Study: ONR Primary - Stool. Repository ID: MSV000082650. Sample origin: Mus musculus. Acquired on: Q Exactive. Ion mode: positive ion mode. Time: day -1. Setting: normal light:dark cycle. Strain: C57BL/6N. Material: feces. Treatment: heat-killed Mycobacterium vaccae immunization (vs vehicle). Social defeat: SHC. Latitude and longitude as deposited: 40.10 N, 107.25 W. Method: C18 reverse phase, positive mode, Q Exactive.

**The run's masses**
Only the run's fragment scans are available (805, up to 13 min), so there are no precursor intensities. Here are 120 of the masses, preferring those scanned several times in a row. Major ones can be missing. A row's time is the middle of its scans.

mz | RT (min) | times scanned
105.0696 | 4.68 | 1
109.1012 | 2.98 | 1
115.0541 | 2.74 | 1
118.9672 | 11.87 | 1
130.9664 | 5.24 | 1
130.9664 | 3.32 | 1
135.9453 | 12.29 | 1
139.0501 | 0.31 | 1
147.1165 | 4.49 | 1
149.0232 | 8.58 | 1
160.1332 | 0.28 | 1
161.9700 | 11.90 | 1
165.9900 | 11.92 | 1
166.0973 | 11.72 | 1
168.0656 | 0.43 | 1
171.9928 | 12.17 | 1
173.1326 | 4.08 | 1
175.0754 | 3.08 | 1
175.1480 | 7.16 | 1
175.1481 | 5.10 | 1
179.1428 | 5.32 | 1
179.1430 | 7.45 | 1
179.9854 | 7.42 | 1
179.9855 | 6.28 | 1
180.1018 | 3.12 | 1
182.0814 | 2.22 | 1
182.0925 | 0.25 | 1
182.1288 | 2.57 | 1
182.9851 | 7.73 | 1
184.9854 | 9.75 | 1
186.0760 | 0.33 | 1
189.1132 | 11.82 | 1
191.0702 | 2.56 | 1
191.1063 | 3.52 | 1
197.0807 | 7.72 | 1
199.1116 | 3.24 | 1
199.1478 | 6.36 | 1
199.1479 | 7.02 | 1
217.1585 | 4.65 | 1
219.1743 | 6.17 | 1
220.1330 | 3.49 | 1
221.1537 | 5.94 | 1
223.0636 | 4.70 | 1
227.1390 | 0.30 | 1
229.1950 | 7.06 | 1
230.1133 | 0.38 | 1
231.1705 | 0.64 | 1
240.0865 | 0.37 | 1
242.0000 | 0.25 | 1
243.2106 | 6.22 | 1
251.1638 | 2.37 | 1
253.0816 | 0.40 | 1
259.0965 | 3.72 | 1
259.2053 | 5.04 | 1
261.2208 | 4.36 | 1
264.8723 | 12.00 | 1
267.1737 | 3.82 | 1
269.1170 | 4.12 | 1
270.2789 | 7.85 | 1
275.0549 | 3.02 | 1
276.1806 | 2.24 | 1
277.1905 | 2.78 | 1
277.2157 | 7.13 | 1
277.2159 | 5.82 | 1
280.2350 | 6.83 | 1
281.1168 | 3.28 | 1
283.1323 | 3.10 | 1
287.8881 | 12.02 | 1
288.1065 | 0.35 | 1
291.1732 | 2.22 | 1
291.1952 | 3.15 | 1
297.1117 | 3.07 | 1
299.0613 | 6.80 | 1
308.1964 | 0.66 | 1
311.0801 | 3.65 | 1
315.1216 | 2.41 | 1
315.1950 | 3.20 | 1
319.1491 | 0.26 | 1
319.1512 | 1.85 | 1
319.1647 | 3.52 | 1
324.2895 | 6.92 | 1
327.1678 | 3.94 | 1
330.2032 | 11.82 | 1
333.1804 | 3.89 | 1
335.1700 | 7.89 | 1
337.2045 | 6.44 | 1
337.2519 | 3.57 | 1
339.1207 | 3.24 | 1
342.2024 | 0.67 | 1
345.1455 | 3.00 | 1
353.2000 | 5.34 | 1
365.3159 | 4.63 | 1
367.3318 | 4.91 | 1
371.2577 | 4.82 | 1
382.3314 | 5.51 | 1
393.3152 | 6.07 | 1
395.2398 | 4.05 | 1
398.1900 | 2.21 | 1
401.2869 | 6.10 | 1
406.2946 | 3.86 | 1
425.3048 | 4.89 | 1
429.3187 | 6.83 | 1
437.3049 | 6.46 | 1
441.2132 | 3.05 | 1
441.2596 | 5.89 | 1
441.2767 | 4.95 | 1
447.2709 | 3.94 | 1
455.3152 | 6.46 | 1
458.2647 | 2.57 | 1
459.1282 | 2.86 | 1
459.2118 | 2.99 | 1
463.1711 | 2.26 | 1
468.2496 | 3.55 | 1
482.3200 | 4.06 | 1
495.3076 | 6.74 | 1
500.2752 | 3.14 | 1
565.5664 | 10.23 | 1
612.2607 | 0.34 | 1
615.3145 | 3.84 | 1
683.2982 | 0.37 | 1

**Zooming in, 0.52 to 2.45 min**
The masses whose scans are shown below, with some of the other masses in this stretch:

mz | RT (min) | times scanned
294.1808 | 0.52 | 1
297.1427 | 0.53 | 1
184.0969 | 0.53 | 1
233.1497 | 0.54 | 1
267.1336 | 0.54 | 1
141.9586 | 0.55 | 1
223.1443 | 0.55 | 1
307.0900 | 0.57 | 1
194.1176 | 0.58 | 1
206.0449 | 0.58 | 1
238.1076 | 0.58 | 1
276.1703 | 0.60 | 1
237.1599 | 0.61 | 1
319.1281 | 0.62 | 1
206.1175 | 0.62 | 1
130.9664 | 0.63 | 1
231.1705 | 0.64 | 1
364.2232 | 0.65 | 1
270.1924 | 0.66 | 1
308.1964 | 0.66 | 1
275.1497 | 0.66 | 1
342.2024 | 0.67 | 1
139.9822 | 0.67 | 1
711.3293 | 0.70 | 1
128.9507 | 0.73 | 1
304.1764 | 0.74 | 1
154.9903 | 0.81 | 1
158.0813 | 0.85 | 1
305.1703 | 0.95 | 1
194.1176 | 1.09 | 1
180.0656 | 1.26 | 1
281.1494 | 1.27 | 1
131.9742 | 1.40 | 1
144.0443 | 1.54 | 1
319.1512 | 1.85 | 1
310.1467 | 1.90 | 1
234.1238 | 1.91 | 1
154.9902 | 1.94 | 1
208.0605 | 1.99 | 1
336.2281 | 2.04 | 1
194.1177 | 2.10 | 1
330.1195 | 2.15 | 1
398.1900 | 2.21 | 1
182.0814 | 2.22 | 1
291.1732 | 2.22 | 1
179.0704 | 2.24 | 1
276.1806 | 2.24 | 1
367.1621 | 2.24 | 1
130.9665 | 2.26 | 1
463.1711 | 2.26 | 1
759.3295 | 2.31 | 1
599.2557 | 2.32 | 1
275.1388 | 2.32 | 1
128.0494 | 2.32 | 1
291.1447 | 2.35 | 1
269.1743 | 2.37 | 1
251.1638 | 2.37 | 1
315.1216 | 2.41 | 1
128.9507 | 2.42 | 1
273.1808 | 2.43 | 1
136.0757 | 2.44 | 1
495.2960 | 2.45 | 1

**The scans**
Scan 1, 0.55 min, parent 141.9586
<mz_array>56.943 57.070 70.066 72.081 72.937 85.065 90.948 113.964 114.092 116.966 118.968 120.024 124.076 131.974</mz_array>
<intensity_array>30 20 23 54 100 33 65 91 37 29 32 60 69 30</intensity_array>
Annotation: Likely iron adduct ion: FeC3H4NO2+. (p = 0.90)

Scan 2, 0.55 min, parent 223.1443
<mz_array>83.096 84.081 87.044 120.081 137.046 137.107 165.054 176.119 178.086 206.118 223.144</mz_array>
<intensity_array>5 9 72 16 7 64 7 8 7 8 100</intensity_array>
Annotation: Best ion formula, uncertain: C12H19N2O2+. (p = 0.50)

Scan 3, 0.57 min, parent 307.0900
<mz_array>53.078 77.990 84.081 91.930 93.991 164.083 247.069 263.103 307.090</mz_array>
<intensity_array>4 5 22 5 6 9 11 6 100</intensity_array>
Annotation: Best ion formula, uncertain: C12H16N2NaO6+. This scan alone may not settle the call. (p = 0.70)

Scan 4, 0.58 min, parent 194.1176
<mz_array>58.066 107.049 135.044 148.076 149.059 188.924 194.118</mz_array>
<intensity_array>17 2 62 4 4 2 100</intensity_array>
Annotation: Tentatively (4-carboxyphenyl)methyl-trimethylazanium, C[N+](C)(C)Cc1ccc(C(=O)O)cc1 (C11H16NO2, [M]+). (p = 0.57).
Candidates for C11H16NO2 [M]+, with the chance of each: (4-carboxyphenyl)methyl-trimethylazanium, C[N+](C)(C)Cc1ccc(C(=O)O)cc1 0.57; (3-carboxyphenyl)methyl-trimethylazanium, C[N+](C)(C)Cc1cccc(C(=O)O)c1 0.06; other 0.37

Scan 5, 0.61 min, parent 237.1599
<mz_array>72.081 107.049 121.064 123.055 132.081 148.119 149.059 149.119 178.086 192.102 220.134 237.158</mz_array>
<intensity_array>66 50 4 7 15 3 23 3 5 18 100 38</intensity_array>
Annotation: Tentatively N-(4-aminobutyl)-3-(4-hydroxyphenyl)propanimidic acid, NCCCCNC(=O)CCc1ccc(O)cc1 (C13H20N2O2, [M+H]+). (p = 0.61).
Candidates for C13H20N2O2 [M+H]+, with the chance of each: N-(4-aminobutyl)-3-(4-hydroxyphenyl)propanimidic acid, NCCCCNC(=O)CCc1ccc(O)cc1 0.61; N-(4-aminobutyl)-3-(2-hydroxyphenyl)propanamide, NCCCCNC(=O)CCc1ccccc1O 0.04; other 0.35

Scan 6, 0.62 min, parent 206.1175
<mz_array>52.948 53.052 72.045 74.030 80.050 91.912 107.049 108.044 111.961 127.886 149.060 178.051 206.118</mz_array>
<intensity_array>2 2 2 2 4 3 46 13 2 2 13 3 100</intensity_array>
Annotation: Ion C12H16NO2+, likely [M+H]+ of C12H15NO2; structure open. (p = 0.72).
Candidates for C12H15NO2 [M+H]+, with the chance of each: N-cyclopropyl-3-(4-hydroxyphenyl)propanamide, O=C(CCc1ccc(O)cc1)NC1CC1 0.46; other 0.54

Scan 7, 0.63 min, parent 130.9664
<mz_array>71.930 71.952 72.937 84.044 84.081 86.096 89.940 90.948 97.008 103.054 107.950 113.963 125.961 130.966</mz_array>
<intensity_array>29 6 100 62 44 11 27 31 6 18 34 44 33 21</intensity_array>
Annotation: Likely iron adduct ion: FeC2H5NO2+. (p = 0.97)

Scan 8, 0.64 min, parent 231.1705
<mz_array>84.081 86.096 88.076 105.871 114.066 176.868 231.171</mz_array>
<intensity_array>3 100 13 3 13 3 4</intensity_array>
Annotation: Best ion formula, uncertain: C11H23N2O3+. (p = 0.50) Class: Carboxylic acids and derivatives.

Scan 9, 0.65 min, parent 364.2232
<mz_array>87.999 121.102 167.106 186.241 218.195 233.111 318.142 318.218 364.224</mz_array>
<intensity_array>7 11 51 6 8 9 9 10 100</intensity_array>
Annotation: Best ion formula, uncertain: C19H30N3O4+. This scan alone may not settle the call. (p = 0.81)

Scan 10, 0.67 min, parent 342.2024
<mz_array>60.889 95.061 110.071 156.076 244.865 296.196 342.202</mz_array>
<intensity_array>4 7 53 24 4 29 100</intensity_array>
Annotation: Ion C16H28N3O5+, likely [M+H]+ of C16H27N3O5; structure open. (p = 0.87). Class: Carboxylic acids and derivatives.
Candidates for C16H27N3O5 [M+H]+, with the chance of each: O=C(CC(O)CCCCCCCO)NC(Cc1cnc[nH]1)C(=O)O (in silico) 0.16; other 0.84

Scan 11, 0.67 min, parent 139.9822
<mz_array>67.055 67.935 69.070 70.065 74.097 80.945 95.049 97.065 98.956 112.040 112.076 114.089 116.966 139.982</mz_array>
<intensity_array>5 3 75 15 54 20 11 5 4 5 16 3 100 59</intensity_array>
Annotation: Reads as inorganic or metal-containing ion. This scan alone may not settle the call. (p = 0.78)

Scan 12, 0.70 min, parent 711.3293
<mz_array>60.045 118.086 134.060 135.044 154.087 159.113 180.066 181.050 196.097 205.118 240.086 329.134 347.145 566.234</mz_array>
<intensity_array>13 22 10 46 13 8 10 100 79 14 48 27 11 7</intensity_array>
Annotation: Small ions: 159.113 C7H15N2O2+, 154.087 C8H12NO2+, 118.086 C5H12NO2+, 60.045 C2H6NO+.

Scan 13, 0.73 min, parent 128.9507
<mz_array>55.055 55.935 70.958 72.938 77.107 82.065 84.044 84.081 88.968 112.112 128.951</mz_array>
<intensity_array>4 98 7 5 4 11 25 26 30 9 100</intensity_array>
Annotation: Reads as inorganic or metal-containing ion. (p = 0.80)

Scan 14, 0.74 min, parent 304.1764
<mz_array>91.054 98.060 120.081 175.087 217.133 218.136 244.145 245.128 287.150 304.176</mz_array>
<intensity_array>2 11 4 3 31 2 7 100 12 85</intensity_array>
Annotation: [M+H]+ of C15H21N5O2; probably N=C(N)NCCCC1NC(=O)C(Cc2ccccc2)NC1=O or a near isomer. (p = 0.75) Class: Carboxylic acids and derivatives.

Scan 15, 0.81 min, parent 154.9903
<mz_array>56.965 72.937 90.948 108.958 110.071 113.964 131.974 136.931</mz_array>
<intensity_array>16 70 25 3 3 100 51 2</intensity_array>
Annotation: Reads as inorganic or metal-containing ion. (p = 0.80)

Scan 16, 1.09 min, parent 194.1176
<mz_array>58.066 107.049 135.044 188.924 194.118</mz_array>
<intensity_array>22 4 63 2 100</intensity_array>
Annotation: Tentatively (4-carboxyphenyl)methyl-trimethylazanium, C[N+](C)(C)Cc1ccc(C(=O)O)cc1 (C11H16NO2, [M]+). (p = 0.58).
Candidates for C11H16NO2 [M]+, with the chance of each: (4-carboxyphenyl)methyl-trimethylazanium, C[N+](C)(C)Cc1ccc(C(=O)O)cc1 0.58; (3-carboxyphenyl)methyl-trimethylazanium, C[N+](C)(C)Cc1cccc(C(=O)O)c1 0.06; other 0.36

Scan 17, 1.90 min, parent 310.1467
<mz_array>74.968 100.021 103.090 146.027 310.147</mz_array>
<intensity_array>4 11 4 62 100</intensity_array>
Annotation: Best ion formula, uncertain: C16H24NO3S+. This scan alone may not settle the call. (p = 0.77).
Candidates for C16H23NO3S [M+H]+, with the chance of each: CCC(C)(C)c1ccc(OCC2NC(C(=O)O)CS2)cc1 0.16; Cc1ccc(C(C)(C)C)c(OCC2NC(C(=O)O)CS2)c1 0.05; other 0.79

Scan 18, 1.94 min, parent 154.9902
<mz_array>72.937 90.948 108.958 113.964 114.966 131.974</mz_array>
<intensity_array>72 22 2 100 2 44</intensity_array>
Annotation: Reads as inorganic or metal-containing ion. (p = 0.80)

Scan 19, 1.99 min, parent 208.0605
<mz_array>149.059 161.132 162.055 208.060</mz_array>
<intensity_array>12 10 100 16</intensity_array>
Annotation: Ion C10H10NO4+, likely [M+H]+ of C10H9NO4; structure open. (p = 0.76).
Candidates for C10H9NO4 [M+H]+, with the chance of each: 6,8-dihydroxy-3,4-dihydroisoquinoline-3-carboxylic acid, O=C(O)C1Cc2cc(O)cc(O)c2C=N1 0.11; JS-1, O=C(O)C1Cc2cc(O)c(O)cc2C=N1 0.06; other 0.83

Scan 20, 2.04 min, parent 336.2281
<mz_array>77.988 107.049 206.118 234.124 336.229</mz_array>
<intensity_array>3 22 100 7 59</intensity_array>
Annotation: Ion C18H30N3O3+, likely [M+H]+ of C18H29N3O3; structure open. (p = 0.90). Class: Phenols. This scan alone may not settle the call.
Candidates for C18H29N3O3 [M+H]+, with the chance of each: CC(=O)NCCCCNCCCNC(=O)CCc1ccc(O)cc1 (in silico) 0.20; other 0.80

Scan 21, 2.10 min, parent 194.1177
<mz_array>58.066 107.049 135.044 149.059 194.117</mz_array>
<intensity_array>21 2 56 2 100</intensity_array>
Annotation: Tentatively (4-carboxyphenyl)methyl-trimethylazanium, C[N+](C)(C)Cc1ccc(C(=O)O)cc1 (C11H16NO2, [M]+). (p = 0.58).
Candidates for C11H16NO2 [M]+, with the chance of each: (4-carboxyphenyl)methyl-trimethylazanium, C[N+](C)(C)Cc1ccc(C(=O)O)cc1 0.58; (3-carboxyphenyl)methyl-trimethylazanium, C[N+](C)(C)Cc1cccc(C(=O)O)c1 0.06; other 0.36

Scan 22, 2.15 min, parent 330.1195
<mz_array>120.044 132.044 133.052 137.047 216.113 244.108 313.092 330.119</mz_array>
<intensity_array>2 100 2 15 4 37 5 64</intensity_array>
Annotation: No confident match or formula.

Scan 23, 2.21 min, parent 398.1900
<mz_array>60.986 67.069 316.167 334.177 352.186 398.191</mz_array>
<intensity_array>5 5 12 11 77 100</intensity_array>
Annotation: Tentative formulas, best first: C18H28N3O7+, score 0.11.

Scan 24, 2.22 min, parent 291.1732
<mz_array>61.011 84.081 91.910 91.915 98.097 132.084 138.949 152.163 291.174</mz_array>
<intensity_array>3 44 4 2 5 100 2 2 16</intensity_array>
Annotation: Ion C13H27N2O3S+, likely [M+H]+ of C13H26N2O3S; structure open. (p = 0.91) Class: Carboxylic acids and derivatives. This scan alone may not settle the call.

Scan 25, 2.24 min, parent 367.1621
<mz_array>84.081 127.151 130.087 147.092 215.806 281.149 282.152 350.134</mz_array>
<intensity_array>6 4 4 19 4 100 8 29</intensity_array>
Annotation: Tentative formulas, best first: C16H23N4O6+, score 0.33. Small ions: 147.092 C9H11N2+, 84.081 C5H10N+.

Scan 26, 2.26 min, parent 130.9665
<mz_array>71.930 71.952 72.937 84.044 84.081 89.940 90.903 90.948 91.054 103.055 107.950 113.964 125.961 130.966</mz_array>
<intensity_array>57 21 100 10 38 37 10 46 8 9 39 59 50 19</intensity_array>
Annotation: Reads as inorganic or metal-containing ion. (p = 0.80)

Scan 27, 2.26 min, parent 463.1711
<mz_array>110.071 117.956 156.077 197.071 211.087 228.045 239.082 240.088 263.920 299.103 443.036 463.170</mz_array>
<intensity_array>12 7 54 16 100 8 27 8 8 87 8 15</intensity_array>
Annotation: Reads as metal adduct ion. (p = 0.65)

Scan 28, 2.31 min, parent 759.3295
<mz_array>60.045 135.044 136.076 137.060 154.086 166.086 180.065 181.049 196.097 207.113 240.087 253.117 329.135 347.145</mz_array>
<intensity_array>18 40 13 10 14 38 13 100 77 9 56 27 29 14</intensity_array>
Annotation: Small ions: 154.086 C8H12NO2+, 136.076 C8H10NO+, 60.045 C2H6NO+.

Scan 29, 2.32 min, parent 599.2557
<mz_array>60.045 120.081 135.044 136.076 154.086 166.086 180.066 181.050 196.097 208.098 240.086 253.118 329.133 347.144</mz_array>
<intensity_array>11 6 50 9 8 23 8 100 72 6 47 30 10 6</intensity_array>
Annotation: Small ions: 154.086 C8H12NO2+, 136.076 C8H10NO+, 120.081 C8H10N+, 60.045 C2H6NO+.

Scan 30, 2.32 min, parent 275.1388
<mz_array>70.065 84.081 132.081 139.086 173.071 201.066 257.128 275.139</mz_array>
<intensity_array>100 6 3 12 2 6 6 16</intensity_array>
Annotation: Ion C15H19N2O3+, likely [M+H]+ of C15H18N2O3; structure open. (p = 0.83).
Candidates for C15H18N2O3 [M+H]+, with the chance of each: O=C(NC1(C(=O)O)CC1c1ccccc1)C1CCCN1 (in silico) 0.08; O=C(O)C1Cc2ccccc2CN1C(=O)C1CCCN1 0.04; other 0.88

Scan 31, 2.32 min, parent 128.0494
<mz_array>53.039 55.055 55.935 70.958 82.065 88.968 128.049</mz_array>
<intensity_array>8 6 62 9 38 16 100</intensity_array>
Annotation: Composition C9H6N+; not identified further. Another ion of the same compound would help confirm this.

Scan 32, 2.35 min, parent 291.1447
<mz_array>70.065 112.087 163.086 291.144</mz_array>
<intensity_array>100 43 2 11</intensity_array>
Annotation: Best ion formula, uncertain: C14H19N4O3+. This scan alone may not settle the call. (p = 0.70)

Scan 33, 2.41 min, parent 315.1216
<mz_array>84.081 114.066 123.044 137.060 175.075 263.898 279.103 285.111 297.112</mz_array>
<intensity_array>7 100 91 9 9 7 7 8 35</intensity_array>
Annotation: Tentative formulas, best first: C13H20ClN4O3+, score 0.21. Neutral losses: H2O to 297.112. Small ions: 123.044 C7H7O2+, 114.066 C4H8N3O+, 84.081 C5H10N+.

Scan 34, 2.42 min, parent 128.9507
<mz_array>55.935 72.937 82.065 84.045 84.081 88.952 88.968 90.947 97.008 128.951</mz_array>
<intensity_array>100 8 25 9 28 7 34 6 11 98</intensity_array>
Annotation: Reads as inorganic or metal-containing ion. (p = 0.80)

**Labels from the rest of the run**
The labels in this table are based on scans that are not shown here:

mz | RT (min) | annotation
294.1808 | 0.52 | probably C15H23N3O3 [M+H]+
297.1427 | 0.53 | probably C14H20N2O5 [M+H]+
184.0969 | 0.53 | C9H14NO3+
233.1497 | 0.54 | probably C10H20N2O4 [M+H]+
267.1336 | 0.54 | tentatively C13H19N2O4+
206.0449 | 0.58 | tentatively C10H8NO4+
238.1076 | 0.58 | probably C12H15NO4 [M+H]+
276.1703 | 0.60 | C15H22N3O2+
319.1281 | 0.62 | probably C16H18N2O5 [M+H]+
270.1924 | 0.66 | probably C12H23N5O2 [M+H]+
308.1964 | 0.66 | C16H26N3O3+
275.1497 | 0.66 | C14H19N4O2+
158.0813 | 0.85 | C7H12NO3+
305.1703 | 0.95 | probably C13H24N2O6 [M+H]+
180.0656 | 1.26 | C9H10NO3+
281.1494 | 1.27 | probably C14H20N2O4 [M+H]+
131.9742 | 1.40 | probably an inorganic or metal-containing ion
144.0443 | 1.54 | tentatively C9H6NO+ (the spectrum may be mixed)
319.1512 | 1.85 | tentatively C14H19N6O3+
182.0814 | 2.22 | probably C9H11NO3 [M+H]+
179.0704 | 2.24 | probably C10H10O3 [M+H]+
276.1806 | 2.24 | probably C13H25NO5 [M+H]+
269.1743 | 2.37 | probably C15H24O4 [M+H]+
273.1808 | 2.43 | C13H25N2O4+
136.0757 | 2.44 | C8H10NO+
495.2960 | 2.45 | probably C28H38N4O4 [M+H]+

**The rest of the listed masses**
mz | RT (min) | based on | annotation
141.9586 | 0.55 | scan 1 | probably an iron adduct ion
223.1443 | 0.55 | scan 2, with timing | probably [M+NH4]+ of the molecule that gives 206.1175 (C12H15NO2)
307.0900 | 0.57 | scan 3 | tentatively C12H16N2NaO6+
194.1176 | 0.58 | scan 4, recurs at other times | tentatively (4-carboxyphenyl)methyl-trimethylazanium, C11H16NO2 [M]+, usually a lab contaminant (perhaps background, or a peak's tail)
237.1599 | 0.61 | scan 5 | tentatively N-(4-aminobutyl)-3-(4-hydroxyphenyl)propanimidic acid, C13H20N2O2 [M+H]+
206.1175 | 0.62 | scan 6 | probably C12H15NO2 [M+H]+
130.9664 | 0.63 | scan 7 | probably an iron adduct ion
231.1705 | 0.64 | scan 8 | tentatively C11H23N2O3+
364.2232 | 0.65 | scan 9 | tentatively C19H30N3O4+
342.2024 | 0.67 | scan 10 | probably C16H27N3O5 [M+H]+
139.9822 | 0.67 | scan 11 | probably an inorganic or metal-containing ion
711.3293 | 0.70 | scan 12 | unknown
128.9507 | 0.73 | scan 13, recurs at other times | probably an inorganic or metal-containing ion (perhaps background, or a peak's tail)
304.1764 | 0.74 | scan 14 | likely N=C(N)NCCCC1NC(=O)C(Cc2ccccc2)NC1=O or an isomer, C15H21N5O2 [M+H]+
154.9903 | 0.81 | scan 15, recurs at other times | probably an inorganic or metal-containing ion (perhaps background, or a peak's tail)
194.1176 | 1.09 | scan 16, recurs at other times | tentatively (4-carboxyphenyl)methyl-trimethylazanium, C11H16NO2 [M]+, usually a lab contaminant (perhaps background, or a peak's tail)
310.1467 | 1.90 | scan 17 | tentatively C16H24NO3S+
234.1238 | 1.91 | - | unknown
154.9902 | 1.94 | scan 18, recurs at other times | probably an inorganic or metal-containing ion (perhaps background, or a peak's tail)
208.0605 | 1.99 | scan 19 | probably C10H9NO4 [M+H]+
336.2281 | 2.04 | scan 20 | probably C18H29N3O3 [M+H]+
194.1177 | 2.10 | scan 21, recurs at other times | tentatively (4-carboxyphenyl)methyl-trimethylazanium, C11H16NO2 [M]+, usually a lab contaminant (perhaps background, or a peak's tail)
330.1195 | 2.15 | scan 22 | unknown
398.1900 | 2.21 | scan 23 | unknown
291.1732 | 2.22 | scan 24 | probably C13H26N2O3S [M+H]+
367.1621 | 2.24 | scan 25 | unknown
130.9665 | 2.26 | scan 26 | probably an inorganic or metal-containing ion
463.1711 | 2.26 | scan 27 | probably a metal adduct ion
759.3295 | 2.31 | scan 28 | unknown
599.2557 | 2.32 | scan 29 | unknown
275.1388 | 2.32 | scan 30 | probably C15H18N2O3 [M+H]+
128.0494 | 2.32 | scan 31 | probably C9H6N+
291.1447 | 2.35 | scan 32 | tentatively C14H19N4O3+
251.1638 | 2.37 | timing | probably [M+H-H2O]+ of the molecule that gives 269.1743 (C15H24O4)
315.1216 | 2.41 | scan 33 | unknown
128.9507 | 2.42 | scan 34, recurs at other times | probably an inorganic or metal-containing ion (perhaps background, or a peak's tail)

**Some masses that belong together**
- At 0.62 min, 2 masses probably come from one molecule, C12H15NO2: 206.1175 [M+H]+ and 223.1443 [M+NH4]+.
- At 2.37 min, 2 masses probably come from one molecule, C15H24O4: 269.1743 [M+H]+ and 251.1638 [M+H-H2O]+.